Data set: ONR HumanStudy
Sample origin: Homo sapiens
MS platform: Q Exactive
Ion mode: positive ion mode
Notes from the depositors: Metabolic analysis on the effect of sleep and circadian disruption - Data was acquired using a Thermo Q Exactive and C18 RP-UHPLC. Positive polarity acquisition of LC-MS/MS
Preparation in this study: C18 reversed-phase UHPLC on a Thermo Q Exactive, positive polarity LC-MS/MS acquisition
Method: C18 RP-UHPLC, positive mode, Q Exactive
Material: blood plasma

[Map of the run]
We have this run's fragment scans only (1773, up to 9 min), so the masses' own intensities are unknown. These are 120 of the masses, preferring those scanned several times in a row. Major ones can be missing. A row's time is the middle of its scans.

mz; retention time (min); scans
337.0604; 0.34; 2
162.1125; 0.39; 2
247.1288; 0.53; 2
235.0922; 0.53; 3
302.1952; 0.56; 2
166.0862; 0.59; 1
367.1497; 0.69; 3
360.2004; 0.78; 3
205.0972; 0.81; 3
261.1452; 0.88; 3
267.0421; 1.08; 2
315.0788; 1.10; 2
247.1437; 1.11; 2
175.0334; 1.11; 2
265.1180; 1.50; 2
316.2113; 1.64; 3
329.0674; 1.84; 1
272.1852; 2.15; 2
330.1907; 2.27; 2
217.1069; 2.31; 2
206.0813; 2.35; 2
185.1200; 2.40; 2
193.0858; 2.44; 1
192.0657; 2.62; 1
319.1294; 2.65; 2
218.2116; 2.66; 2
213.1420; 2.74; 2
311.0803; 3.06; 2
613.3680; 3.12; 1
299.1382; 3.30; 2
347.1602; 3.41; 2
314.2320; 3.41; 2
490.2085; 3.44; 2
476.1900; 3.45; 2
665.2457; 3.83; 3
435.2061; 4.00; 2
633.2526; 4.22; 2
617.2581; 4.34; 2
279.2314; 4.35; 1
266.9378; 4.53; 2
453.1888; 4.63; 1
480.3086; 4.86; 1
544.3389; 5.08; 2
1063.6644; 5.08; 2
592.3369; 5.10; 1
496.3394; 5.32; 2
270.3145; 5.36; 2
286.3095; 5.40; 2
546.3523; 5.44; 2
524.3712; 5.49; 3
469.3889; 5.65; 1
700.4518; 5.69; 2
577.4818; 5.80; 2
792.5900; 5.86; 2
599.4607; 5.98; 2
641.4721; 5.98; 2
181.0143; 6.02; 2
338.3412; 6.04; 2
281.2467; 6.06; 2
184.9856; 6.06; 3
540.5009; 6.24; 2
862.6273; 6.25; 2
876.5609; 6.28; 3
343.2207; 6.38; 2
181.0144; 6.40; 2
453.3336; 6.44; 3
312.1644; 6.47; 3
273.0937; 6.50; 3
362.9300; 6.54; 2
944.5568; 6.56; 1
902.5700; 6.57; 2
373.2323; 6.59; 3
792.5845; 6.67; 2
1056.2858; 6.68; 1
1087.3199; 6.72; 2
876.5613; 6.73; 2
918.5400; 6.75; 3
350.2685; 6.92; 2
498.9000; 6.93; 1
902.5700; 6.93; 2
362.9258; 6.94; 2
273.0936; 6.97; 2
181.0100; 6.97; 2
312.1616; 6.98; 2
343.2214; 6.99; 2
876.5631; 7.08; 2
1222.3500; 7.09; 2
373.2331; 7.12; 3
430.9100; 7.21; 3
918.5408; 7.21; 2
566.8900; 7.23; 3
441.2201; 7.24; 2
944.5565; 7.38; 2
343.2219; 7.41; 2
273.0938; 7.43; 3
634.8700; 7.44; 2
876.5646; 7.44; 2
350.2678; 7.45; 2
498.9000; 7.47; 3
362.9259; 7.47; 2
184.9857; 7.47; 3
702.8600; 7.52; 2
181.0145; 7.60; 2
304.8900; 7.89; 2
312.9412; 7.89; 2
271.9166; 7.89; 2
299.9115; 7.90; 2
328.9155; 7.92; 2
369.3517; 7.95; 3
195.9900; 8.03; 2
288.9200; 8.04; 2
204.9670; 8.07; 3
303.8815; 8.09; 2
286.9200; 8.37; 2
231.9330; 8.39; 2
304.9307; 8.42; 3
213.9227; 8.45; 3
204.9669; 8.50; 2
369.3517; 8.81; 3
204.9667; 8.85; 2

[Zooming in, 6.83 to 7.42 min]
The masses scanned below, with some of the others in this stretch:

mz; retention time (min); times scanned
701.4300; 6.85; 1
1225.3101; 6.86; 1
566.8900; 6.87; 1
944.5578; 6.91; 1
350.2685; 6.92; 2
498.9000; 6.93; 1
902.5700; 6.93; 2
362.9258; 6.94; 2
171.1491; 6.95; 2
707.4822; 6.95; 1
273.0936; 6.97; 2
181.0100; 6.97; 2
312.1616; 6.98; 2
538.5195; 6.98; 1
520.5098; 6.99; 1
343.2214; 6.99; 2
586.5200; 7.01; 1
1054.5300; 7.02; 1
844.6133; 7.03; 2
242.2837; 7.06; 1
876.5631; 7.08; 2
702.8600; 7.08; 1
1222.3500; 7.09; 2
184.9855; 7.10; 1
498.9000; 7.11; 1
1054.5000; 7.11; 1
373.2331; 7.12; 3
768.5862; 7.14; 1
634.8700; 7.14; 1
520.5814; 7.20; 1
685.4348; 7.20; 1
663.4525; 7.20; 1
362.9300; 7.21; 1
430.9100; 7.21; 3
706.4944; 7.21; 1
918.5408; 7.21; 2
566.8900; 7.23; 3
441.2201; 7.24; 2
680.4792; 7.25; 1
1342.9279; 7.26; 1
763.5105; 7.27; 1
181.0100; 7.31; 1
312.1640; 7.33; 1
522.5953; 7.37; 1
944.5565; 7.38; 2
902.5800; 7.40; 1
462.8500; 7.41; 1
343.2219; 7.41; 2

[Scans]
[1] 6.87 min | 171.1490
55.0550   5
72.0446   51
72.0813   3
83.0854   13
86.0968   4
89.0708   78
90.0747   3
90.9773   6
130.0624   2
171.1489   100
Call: [M+H]+ of C9H18N2O, probably 3-Cyclohexyl-1,1-dimethylurea, CN(C)C(=O)NC1CCCCC1. Estimated probability 0.71.
Ranked candidates for C9H18N2O [M+H]+: 0.71 3-Cyclohexyl-1,1-dimethylurea, CN(C)C(=O)NC1CCCCC1; 0.29 not listed
Peak assignments: 55.0550 C4H7+; 72.0446 C3H6NO+ (C6H13N lost); 83.0854 C6H11+ (piece *C1CCCCC1); 86.0968 C5H12N+ (C4H7NO lost); 89.0708 C3H9N2O+ (C6H10 lost); 171.1489 precursor

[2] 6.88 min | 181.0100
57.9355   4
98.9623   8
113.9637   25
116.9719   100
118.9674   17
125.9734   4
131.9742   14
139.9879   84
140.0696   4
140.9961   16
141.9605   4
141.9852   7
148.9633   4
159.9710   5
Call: Likely inorganic or metal-containing ion. Estimated probability 0.80.

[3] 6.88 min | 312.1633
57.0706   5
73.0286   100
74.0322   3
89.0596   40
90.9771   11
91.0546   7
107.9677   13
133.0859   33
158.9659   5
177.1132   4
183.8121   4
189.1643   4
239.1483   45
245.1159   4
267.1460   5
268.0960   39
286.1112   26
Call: Ion C12H26NO8+, likely [M+NH4]+ of C12H22O8; structure open. A better scan would help confirm this. Estimated probability 0.70.
Ranked candidates for C12H22O8 [M+NH4]+: 0.10 O=COCCOCCOCCOCCOCCOC=O (in silico); 0.03 O=C(O)CCOCCOCCOCCOCCC(=O)O; 0.87 not listed
Peak assignments: 57.0706 C4H9+; 73.0286 C3H5O2+; 89.0596 C4H9O2+; 91.0546 C7H7+; 133.0859 C6H13O3+; 177.1132 C8H17O4+; 239.1483 C10H23O6+ (C2H3NO2 lost)

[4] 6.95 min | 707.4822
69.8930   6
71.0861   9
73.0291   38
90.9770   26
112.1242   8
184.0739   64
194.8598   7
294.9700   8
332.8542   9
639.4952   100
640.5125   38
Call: By mass alone: 73.0291 C3H5O2+, 71.0861 C5H11+.

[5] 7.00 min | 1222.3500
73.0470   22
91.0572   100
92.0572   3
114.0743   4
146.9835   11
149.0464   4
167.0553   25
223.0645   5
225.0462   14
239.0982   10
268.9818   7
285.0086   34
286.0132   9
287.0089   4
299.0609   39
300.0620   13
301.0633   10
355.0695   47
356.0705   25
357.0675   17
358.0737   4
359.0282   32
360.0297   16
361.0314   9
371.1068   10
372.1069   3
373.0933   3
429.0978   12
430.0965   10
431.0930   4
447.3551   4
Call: Likely siloxane background ion. Estimated probability 0.95.

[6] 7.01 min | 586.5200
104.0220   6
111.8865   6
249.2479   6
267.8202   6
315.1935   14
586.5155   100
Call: Ion formula C36H69NNaO3+; adduct and structure open. This ion alone may not settle the call.

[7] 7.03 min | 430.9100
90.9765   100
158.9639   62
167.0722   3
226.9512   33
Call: Likely salt cluster ion. Estimated probability 0.80.

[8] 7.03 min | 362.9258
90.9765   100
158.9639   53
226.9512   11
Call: Likely salt cluster ion. Estimated probability 0.94.

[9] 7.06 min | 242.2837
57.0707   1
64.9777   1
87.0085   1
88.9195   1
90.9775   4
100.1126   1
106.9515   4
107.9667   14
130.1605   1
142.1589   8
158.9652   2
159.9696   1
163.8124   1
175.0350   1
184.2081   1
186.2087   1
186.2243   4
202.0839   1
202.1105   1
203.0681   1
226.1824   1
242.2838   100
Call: Ion formula C16H36N+; adduct and structure open.

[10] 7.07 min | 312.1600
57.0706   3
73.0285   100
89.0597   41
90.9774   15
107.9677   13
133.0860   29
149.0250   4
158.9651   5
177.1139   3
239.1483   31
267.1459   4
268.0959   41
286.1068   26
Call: By mass alone: 89.0597 C4H9O2+, 73.0285 C3H5O2+. Commonly read as 89.0597 (polyethylene glycol unit), though other structures fit.

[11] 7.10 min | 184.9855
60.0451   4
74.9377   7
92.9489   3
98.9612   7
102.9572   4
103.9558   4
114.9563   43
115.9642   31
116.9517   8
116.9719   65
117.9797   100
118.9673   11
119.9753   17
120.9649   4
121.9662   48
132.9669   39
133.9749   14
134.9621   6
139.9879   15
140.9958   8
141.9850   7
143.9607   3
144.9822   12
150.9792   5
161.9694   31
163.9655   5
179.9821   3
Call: Likely inorganic or metal-containing ion. Estimated probability 0.80.

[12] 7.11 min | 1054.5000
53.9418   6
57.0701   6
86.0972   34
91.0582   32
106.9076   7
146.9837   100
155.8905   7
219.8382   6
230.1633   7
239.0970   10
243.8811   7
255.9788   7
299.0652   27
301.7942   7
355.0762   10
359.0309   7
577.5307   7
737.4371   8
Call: By mass alone: 86.0972 C5H12N+, 57.0701 C4H9+. Commonly read as 86.0972 (leucine or isoleucine immonium), though other structures fit.

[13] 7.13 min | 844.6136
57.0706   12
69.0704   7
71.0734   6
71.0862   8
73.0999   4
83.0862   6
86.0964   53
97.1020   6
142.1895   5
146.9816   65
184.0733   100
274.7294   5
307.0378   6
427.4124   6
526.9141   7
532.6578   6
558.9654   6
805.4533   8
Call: Best ion formula, uncertain: C48H88NNaO7P+. Estimated probability 0.86. Likely class: Glycerophospholipids. This ion alone may not settle the call.
Peak assignments: 57.0706 C4H9+; 69.0704 C5H9+; 71.0862 C5H11+; 83.0862 C6H11+; 86.0964 C5H12N+; 97.1020 C7H13+; 146.9816 C2H5NaO4P+; 427.4124 C27H55O3+

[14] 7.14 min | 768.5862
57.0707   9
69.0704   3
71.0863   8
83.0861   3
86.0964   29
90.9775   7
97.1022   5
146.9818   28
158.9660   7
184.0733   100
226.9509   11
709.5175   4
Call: Probably PC O-36:4, C44H82NO7P, as [M+H]+. Estimated probability 0.78.
Peak assignments: 57.0707 C4H9+; 71.0863 C5H11+; 86.0964 C5H12N+; 97.1022 C7H13+; 184.0733 C5H15NO4P+

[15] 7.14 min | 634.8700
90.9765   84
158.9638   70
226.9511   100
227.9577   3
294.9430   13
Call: Likely inorganic or metal-containing ion. Estimated probability 0.80.

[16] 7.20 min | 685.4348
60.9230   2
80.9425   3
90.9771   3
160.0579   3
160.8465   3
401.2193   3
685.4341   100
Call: Ion formula C42H63NaO4P+; adduct and structure open. This ion alone may not settle the call.

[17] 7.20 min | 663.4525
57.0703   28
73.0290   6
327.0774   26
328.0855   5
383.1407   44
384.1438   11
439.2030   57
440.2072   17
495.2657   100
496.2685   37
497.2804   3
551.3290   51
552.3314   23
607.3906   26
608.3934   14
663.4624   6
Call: Level 2: Tris(2,4-di-tert-butylphenyl)phosphate | C42H63O4P | [M+H]+ | CC(C)(C)c1ccc(OP(=O)(Oc2ccc(C(C)(C)C)cc2C(C)(C)C)Oc2ccc(C(C)(C)C)cc2C(C)(C)C)c(C(C)(C)C)c1. Class: Organic acids and derivatives > Organic phosphoric acids and derivatives.
Peak assignments: 327.0774 C18H16O4P+; 383.1407 C22H24O4P+; 439.2030 C26H32O4P+; 495.2657 C30H40O4P+; 551.3290 C34H48O4P+; 607.3906 C38H56O4P+ (C4H8 lost)

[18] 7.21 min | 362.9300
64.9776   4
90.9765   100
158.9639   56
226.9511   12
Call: Likely salt cluster ion. Estimated probability 0.97.

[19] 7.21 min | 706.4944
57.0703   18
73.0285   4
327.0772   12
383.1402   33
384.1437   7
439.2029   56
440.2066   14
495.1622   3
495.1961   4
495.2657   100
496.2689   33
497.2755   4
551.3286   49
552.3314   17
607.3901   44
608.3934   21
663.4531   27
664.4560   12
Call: By mass alone: 57.0703 C4H9+. Formula candidates: C37H74NO7P2+ 0.17.

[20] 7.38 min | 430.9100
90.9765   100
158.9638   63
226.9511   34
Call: Likely salt cluster ion. Estimated probability 0.80.

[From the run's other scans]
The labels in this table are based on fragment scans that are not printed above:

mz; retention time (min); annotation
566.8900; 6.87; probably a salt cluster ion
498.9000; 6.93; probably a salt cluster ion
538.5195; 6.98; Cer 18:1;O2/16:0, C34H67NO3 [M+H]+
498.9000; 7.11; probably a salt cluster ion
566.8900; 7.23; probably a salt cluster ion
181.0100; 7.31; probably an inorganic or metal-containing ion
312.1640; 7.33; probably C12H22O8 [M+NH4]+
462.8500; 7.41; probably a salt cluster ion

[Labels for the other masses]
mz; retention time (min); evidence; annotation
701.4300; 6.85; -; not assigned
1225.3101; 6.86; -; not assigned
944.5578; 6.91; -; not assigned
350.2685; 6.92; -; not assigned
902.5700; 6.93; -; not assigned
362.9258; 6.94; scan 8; probably a salt cluster ion
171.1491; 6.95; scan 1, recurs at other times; likely 3-Cyclohexyl-1,1-dimethylurea, C9H18N2O [M+H]+ (perhaps background, or a peak's tail)
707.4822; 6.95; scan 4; not assigned
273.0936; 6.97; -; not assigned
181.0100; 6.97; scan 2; probably an inorganic or metal-containing ion
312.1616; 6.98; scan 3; probably C12H22O8 [M+NH4]+
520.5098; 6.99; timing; probably [M+H-H2O]+ of the molecule that gives 538.5195 (Cer 18:1;O2/16:0)
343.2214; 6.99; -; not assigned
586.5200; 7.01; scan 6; probably C36H69NNaO3+
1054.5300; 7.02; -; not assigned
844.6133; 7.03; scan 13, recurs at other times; tentatively C48H88NNaO7P+ (perhaps background, or a peak's tail)
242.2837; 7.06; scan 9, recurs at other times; probably C16H36N+ (perhaps background, or a peak's tail)
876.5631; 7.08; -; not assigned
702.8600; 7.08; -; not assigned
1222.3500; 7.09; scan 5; probably a siloxane background ion
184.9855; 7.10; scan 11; probably an inorganic or metal-containing ion
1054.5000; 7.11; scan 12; not assigned
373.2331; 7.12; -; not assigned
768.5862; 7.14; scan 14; likely PC O-36:4, C44H82NO7P [M+H]+
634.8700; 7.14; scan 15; probably an inorganic or metal-containing ion
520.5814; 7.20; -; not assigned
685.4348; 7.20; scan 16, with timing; probably [M+Na]+ of the molecule that gives 663.4525 (putatively Tris(2,4-di-tert-butylphenyl)phosphate), usually a lab contaminant
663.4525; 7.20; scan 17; putatively Tris(2,4-di-tert-butylphenyl)phosphate, C42H63O4P [M+H]+, usually a lab contaminant
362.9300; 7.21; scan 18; probably a salt cluster ion
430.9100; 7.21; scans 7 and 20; probably a salt cluster ion
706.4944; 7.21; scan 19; not assigned
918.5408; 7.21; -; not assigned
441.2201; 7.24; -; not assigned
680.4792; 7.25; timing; probably [M+NH4]+ of the molecule that gives 663.4525 (putatively Tris(2,4-di-tert-butylphenyl)phosphate), usually a lab contaminant
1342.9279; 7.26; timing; probably [2M+NH4]+ of the molecule that gives 663.4525 (putatively Tris(2,4-di-tert-butylphenyl)phosphate), usually a lab contaminant
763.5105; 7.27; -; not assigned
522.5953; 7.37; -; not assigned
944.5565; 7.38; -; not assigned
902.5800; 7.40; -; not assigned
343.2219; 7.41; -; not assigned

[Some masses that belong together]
- At 6.98 min, 2 masses probably come from one molecule, Cer 18:1;O2/16:0 (C34H67NO3): 538.5195 [M+H]+ and 520.5098 [M+H-H2O]+.
- At 7.20 min, 4 masses probably come from one molecule, putatively Tris(2,4-di-tert-butylphenyl)phosphate (C42H63O4P), usually a lab contaminant: 663.4525 [M+H]+, 685.4348 [M+Na]+, 680.4792 [M+NH4]+ and 1342.9279 [2M+NH4]+.